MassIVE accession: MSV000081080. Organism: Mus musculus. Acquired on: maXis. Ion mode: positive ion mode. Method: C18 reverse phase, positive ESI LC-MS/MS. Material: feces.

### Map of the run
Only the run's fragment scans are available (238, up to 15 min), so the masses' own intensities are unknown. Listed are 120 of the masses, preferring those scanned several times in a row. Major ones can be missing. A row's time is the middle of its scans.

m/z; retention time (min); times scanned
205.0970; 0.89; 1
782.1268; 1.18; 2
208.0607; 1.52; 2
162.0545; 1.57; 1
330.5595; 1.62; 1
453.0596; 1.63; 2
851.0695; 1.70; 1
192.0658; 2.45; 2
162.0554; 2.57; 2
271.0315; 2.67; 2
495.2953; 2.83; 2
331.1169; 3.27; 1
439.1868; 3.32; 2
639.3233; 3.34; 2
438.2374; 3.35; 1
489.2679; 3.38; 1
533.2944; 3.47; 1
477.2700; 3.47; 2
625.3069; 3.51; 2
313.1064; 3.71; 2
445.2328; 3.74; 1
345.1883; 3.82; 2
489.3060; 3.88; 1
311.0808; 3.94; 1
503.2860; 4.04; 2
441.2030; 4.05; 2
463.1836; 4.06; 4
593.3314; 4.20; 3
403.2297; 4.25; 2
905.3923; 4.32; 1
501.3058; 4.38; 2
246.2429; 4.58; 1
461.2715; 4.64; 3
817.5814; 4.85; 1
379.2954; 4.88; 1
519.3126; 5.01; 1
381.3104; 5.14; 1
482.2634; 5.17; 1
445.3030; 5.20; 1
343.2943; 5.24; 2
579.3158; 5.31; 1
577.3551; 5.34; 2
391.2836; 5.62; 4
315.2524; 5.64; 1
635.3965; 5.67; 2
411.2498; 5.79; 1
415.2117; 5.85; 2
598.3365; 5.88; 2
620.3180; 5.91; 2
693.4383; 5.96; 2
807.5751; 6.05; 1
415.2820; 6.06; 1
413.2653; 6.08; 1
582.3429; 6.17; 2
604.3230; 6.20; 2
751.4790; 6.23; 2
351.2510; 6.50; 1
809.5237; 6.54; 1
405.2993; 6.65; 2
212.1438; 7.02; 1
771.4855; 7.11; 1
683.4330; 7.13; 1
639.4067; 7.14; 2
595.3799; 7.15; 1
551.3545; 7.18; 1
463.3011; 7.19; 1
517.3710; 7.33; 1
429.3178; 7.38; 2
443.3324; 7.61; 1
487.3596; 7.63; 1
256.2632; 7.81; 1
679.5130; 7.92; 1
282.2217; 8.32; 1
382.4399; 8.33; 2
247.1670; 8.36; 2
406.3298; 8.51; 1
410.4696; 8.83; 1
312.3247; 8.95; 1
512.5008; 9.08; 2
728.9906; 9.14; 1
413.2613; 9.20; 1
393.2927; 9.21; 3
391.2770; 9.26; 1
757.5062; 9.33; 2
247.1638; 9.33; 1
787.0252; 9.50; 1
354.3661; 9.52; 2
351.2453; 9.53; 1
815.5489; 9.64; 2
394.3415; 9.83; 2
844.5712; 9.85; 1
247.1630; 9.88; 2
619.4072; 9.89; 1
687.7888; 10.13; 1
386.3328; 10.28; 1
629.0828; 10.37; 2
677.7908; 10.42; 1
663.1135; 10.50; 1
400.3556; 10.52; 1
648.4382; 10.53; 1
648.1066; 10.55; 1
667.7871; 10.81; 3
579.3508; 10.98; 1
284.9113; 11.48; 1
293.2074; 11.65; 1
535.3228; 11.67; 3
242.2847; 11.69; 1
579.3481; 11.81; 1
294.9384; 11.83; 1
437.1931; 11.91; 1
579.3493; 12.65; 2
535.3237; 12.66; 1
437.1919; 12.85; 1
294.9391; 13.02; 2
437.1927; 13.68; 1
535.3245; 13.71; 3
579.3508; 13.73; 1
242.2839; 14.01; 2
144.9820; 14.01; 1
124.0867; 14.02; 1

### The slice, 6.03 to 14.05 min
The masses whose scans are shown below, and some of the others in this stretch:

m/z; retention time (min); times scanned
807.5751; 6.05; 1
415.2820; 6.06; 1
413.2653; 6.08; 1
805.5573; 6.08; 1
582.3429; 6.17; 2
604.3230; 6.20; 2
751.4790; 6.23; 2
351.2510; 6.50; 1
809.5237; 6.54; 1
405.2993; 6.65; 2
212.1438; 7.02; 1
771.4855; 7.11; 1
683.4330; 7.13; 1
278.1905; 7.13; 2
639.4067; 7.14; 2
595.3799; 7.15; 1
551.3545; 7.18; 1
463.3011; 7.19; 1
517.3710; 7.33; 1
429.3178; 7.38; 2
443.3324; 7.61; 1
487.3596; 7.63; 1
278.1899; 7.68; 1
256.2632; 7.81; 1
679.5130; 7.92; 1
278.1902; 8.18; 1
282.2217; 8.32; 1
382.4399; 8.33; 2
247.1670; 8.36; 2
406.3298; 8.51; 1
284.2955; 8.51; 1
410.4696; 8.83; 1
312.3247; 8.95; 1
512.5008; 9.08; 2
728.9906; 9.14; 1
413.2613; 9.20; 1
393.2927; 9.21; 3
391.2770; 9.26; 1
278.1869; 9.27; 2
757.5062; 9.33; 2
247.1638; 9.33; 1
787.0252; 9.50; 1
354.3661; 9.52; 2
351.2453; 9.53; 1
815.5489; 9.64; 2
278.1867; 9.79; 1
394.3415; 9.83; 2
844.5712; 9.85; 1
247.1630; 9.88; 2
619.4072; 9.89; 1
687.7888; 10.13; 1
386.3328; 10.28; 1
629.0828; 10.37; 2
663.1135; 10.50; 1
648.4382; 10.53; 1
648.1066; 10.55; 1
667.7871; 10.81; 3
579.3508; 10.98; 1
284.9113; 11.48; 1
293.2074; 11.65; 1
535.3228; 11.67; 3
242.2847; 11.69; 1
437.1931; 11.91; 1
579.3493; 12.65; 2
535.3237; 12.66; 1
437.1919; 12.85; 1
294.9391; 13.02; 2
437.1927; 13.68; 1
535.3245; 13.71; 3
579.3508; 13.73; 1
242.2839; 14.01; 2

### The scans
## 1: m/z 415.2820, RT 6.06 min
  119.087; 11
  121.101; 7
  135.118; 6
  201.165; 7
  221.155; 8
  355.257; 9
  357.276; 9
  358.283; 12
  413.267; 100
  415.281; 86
Tentative composition C24H40NaO4+.

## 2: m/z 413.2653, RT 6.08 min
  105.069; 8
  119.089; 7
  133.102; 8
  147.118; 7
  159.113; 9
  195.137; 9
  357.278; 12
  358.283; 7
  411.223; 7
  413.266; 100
Tentative composition C24H38NaO4+.

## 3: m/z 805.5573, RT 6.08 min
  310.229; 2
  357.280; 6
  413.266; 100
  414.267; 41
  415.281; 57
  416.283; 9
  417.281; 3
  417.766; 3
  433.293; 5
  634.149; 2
Tentatively CC(CCC(=O)O)C1CCC2C3C(O)CC4CC(OC(=O)CCC(C)C5CCC6C7C(O)CC8CC(O)CCC8(C)C7CC(O)C56C)CCC4(C)C3CCC12C or a related isomer (C48H78O8, [M+Na]+). This ion alone may not settle the call. Estimated probability 0.51.
Assigned peaks: 357.280 C24H37O2+; 415.281 C24H40NaO4+

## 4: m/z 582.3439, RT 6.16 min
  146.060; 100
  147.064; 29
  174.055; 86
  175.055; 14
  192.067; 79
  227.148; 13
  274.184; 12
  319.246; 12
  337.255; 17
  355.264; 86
C34H48NO7+; most likely C34H47NO7 as [M+H]+. No structure assigned. Estimated probability 0.91. Likely class: Steroids and steroid derivatives. This scan alone may not settle the call.
Ranked candidates for C34H47NO7 [M+H]+: CC(CCC(=O)O)C1CCC2C3C(O)CC4CC(OC(=O)CC5C(=O)Nc6ccccc65)CCC4(C)C3CC(O)C12C (in silico) (0.15); other (0.85)
Assigned peaks: 146.060 C9H8NO+; 174.055 C10H8NO2+; 192.067 C10H10NO3+; 319.246 C17H35O5+; 337.255 C24H33O+; 355.264 C24H35O2+

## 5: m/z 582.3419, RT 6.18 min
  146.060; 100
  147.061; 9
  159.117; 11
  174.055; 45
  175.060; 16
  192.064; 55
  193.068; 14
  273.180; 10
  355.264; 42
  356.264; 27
C34H48NO7+; most likely C34H47NO7 as [M+H]+. No structure assigned. Estimated probability 0.91. Likely class: Steroids and steroid derivatives. This scan alone may not settle the call.
Ranked candidates for C34H47NO7 [M+H]+: CC(CCC(=O)O)C1CCC2C3C(O)CC4CC(OC(=O)CC5C(=O)Nc6ccccc65)CCC4(C)C3CC(O)C12C (in silico) (0.15); other (0.85)
Assigned peaks: 146.060 C9H8NO+; 159.117 C12H15+; 174.055 C10H8NO2+; 192.064 C10H10NO3+; 355.264 C24H35O2+

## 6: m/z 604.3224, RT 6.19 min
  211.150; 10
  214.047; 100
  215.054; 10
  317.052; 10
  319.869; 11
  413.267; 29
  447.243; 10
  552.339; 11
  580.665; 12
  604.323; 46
Appears at about the same time as scan 4, and the two masses fit one molecule, C34H47NO7, as [M+H]+ there and [M+Na]+ here. So this ion is probably C34H47NNaO7+.
Assigned peaks: 211.150 C16H19+; 214.047 C10H9NNaO3+; 215.054 C9H11O6+; 604.323 C34H47NNaO7+ precursor

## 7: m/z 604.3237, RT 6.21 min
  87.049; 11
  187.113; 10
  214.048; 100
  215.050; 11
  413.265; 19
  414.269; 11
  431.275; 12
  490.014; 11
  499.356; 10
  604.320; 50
Appears at about the same time as scan 4, and together they fit one molecule, C34H47NO7, as [M+H]+ there and [M+Na]+ here. The ion is then C34H47NNaO7+.
Assigned peaks: 214.048 C10H9NNaO3+; 604.320 C34H47NNaO7+ precursor

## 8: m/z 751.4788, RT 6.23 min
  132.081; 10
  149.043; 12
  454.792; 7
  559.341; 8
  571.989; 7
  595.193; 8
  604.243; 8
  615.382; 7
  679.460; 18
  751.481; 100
Tentative composition C36H72NaO14+. This ion alone may not settle the call.

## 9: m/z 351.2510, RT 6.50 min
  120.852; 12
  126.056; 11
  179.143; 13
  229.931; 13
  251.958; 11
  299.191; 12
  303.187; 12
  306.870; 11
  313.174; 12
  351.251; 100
Composition C19H36NaO4+; not identified further. This ion alone may not settle the call. Some main peaks are unassigned, so the spectrum may be mixed.

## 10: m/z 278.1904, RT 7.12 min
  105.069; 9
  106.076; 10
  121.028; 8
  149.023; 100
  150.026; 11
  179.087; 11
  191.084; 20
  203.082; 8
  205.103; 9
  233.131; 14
Tentative composition C20H24N+. Some main peaks are unassigned, so the spectrum may be mixed.

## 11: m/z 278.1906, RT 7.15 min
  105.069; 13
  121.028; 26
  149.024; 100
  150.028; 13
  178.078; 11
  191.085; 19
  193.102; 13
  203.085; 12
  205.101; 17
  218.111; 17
Composition C20H24N+; not identified further. Some main peaks are unassigned, so the spectrum may be mixed.

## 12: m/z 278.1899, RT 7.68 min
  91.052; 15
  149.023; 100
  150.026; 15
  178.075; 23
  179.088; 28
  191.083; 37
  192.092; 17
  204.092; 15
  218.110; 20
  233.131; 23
Composition C20H24N+; not identified further. Some main peaks are unassigned, so the spectrum may be mixed.

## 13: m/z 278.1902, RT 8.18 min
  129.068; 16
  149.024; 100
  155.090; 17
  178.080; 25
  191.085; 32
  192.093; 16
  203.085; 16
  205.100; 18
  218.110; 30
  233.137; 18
Composition C20H24N+; not identified further. This scan alone may not settle the call. Some main peaks are unassigned, so the spectrum may be mixed.

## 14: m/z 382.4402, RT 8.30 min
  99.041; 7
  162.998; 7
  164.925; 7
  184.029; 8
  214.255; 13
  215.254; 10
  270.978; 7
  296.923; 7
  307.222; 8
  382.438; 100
Tentative composition C26H56N+.

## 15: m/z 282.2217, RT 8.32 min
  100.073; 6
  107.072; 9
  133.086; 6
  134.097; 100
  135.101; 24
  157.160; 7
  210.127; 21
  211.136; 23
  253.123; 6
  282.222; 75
Tentatively DBDPA, CC(C)(C)c1ccc(Nc2ccc(C(C)(C)C)cc2)cc1 or a related isomer (C20H27N, [M+H]+). Estimated probability 0.59.
Ranked candidates for C20H27N [M+H]+: DBDPA, CC(C)(C)c1ccc(Nc2ccc(C(C)(C)C)cc2)cc1 (0.43); N-phenyl-4-(2,4,4-trimethylpentan-2-yl)aniline, CC(C)(C)CC(C)(C)c1ccc(Nc2ccccc2)cc1 (0.36); other (0.21)
Assigned peaks: 134.097 C9H12N+; 210.127 C15H16N+ loss of C5H12; 282.222 C20H28N+ precursor

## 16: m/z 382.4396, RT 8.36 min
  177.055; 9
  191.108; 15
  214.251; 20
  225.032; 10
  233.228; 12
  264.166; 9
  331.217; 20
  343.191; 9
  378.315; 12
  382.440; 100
Tentative composition C26H56N+. This scan alone may not settle the call.

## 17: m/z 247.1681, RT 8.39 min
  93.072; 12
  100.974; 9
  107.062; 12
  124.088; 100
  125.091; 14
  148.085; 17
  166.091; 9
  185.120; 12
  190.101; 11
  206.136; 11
Tentative composition C12H19N6+. This scan alone may not settle the call. Estimated probability 0.88.
Assigned peaks: 107.062 C6H7N2+; 124.088 C6H10N3+

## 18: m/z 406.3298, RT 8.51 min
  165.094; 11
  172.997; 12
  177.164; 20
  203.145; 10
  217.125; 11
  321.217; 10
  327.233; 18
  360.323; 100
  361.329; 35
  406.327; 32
Tentative composition C25H44NO3+.

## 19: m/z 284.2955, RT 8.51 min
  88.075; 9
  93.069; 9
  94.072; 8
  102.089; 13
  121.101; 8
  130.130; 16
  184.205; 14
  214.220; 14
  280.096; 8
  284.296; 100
Tentative composition C18H38NO+.

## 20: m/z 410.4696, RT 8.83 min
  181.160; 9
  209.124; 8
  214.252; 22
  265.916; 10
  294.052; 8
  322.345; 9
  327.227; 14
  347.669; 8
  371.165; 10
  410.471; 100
Tentative composition C28H60N+. This scan alone may not settle the call.

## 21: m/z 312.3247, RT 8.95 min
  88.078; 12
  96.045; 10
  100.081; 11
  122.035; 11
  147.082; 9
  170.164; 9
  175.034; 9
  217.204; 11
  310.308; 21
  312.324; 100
Tentative composition C20H42NO+. The call may need more than this one scan.

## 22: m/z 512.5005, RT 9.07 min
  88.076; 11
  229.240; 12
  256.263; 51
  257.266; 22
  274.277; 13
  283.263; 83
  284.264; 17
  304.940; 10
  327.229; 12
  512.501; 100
Composition C32H66NO3+; not identified further. This scan alone may not settle the call.

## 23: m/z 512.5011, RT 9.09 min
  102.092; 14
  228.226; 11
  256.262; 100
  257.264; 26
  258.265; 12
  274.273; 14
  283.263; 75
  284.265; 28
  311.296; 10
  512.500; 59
Composition C32H66NO3+; not identified further. This scan alone may not settle the call. Estimated probability 0.92.
Assigned peaks: 102.092 C5H12NO+; 256.262 C16H34NO+; 274.273 C16H36NO2+; 283.263 C18H35O2+; 311.296 C20H39O2+; 512.500 C32H66NO3+ precursor

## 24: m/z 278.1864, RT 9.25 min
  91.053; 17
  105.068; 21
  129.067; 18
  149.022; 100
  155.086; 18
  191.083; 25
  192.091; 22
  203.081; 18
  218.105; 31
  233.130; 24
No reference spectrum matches. Tentative formulas, best first: C15H24N3O2+ 0.18. Small ions: 155.086 C12H11+.

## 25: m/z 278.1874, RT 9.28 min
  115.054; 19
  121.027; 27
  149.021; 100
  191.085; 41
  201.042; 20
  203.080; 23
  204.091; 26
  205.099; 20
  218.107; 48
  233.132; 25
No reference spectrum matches. Formula: undetermined. Small ions: 115.054 C9H7+.

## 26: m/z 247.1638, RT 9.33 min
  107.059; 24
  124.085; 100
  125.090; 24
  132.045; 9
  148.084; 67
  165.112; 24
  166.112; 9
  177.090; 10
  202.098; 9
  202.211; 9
Tentative composition C11H23N2O4+. This scan alone may not settle the call.

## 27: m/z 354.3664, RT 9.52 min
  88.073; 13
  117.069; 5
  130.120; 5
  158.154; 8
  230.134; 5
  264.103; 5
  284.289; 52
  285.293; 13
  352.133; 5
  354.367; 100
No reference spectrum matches. Formula: undetermined.

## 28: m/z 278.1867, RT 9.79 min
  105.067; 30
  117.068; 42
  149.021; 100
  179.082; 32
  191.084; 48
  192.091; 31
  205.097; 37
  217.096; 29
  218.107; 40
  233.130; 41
Tentative composition C15H24N3O2+.

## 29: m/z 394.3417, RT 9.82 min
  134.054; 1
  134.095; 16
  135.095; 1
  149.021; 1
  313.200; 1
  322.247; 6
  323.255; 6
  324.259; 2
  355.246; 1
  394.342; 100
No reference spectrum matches. Tentative formulas, best first: C23H44N3O2+ 0.20.

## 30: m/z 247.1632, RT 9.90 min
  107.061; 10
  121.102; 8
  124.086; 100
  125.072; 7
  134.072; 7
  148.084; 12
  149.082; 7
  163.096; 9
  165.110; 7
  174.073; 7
Tentative composition C11H23N2O4+. This scan alone may not settle the call.

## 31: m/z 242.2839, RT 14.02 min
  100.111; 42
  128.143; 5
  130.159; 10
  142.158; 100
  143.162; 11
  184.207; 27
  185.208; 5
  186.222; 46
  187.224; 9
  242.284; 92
[M]+ of C16H36N, probably Tetrabutylammonium, CCCC[N+](CCCC)(CCCC)CCCC. Estimated probability 0.81.
Ranked candidates for C16H36N [M]+: Tetrabutylammonium, CCCC[N+](CCCC)(CCCC)CCCC (0.81); other (0.19)
Assigned peaks: 100.111 C6H14N+; 128.143 C8H18N+; 130.159 C8H20N+; 142.158 C9H20N+; 184.207 C12H26N+ loss of C4H10; 186.222 C12H28N+ loss of C4H8; 242.284 C16H36N+ precursor

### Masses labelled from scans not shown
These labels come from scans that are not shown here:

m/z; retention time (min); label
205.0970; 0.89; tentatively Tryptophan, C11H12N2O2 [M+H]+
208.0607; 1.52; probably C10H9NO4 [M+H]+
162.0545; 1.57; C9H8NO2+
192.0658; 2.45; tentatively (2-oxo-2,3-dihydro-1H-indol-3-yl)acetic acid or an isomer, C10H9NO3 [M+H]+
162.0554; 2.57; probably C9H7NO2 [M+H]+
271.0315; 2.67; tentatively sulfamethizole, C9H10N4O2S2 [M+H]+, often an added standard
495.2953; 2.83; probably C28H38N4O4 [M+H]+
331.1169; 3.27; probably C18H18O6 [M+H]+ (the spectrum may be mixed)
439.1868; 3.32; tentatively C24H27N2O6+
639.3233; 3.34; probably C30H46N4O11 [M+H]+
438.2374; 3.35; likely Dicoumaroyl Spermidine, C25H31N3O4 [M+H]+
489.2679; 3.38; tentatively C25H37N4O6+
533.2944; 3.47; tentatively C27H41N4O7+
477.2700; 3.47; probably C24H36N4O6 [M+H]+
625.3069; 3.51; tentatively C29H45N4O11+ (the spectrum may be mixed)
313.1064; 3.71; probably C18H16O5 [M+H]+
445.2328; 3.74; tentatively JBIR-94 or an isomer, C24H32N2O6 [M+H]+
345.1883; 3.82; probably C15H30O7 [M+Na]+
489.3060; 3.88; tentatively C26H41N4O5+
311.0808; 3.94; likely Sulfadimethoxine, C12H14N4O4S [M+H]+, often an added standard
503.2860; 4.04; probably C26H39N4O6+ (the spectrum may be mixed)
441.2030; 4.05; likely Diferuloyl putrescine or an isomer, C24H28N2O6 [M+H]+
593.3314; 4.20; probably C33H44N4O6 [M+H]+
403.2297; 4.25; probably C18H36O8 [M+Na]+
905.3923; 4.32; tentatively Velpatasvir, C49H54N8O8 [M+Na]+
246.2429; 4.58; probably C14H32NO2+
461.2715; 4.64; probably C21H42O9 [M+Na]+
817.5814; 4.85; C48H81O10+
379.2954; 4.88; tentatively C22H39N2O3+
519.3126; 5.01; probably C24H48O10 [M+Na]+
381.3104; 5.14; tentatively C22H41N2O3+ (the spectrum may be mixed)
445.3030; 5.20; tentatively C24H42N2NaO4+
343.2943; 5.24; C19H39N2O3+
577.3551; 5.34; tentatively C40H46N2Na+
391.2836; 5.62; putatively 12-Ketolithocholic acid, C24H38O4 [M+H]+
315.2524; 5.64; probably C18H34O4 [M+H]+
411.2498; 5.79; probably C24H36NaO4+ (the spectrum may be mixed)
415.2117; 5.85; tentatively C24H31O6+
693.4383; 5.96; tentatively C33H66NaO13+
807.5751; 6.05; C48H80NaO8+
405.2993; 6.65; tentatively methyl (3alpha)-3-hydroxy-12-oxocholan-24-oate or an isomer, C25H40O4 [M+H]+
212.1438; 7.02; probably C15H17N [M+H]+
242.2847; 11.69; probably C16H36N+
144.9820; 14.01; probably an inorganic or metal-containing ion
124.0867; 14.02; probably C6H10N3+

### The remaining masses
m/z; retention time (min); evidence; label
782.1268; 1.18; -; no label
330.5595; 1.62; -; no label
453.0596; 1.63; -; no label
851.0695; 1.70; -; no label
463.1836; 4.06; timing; probably [M+Na]+ of the molecule that gives 441.2030 (likely Diferuloyl putrescine or an isomer)
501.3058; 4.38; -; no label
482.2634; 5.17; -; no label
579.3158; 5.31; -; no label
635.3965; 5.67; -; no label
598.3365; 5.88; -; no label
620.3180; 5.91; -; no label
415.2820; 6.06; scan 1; tentatively C24H40NaO4+
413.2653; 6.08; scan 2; tentatively C24H38NaO4+
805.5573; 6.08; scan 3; tentatively CC(CCC(=O)O)C1CCC2C3C(O)CC4CC(OC(=O)CCC(C)C5CCC6C7C(O)CC8CC(O)CCC8(C)C7CC(O)C56C)CCC4(C)C3CCC12C or an isomer, C48H78O8 [M+Na]+
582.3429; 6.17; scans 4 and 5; probably C34H47NO7 [M+H]+
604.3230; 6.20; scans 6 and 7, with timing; probably [M+Na]+ of the molecule that gives 582.3429 (C34H47NO7)
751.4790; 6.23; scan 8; tentatively C36H72NaO14+
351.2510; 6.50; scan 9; probably C19H36NaO4+ (the spectrum may be mixed)
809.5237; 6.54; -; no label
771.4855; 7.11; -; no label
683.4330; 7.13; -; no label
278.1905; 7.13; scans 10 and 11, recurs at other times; tentatively C20H24N+ (the spectrum may be mixed) (perhaps background, or a peak's tail)
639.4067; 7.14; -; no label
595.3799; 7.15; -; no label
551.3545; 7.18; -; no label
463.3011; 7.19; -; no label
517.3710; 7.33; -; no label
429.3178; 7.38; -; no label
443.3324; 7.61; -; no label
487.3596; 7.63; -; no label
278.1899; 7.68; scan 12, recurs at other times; probably C20H24N+ (the spectrum may be mixed) (perhaps background, or a peak's tail)
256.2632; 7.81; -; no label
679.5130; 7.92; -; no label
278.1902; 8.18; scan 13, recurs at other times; probably C20H24N+ (the spectrum may be mixed) (perhaps background, or a peak's tail)
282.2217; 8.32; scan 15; tentatively DBDPA or an isomer, C20H27N [M+H]+, usually a lab contaminant
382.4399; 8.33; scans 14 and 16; tentatively C26H56N+
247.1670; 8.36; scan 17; tentatively C12H19N6+
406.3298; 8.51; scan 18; tentatively C25H44NO3+
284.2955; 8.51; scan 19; tentatively C18H38NO+
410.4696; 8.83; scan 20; tentatively C28H60N+
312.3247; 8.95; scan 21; tentatively C20H42NO+
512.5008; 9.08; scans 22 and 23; probably C32H66NO3+
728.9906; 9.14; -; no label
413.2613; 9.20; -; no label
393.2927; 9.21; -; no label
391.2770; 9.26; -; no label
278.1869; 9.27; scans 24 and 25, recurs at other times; no label (perhaps background, or a peak's tail)
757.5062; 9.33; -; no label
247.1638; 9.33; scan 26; tentatively C11H23N2O4+
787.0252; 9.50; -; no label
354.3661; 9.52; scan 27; no label
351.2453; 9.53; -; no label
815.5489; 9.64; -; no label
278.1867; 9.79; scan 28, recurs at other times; tentatively C15H24N3O2+ (perhaps background, or a peak's tail)
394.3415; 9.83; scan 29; no label
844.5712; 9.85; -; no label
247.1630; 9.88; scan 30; tentatively C11H23N2O4+
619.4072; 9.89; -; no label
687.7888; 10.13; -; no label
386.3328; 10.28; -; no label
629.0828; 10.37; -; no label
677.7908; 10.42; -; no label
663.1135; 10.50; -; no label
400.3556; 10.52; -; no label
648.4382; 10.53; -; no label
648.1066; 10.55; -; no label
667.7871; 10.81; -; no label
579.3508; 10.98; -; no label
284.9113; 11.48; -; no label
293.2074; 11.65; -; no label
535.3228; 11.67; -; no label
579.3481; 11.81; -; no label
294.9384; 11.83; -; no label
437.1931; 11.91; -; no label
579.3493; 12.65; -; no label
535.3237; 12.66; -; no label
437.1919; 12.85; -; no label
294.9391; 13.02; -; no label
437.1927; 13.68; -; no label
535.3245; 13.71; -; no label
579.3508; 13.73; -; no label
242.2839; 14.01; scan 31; likely Tetrabutylammonium, C16H36N [M]+, usually a lab contaminant

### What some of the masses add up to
- At 4.05 min, 2 masses probably come from one molecule, likely Diferuloyl putrescine or an isomer (C24H28N2O6): 441.2030 [M+H]+ and 463.1836 [M+Na]+.
- At 6.17 min, 2 masses probably come from one molecule, C34H47NO7: 582.3429 [M+H]+ and 604.3230 [M+Na]+.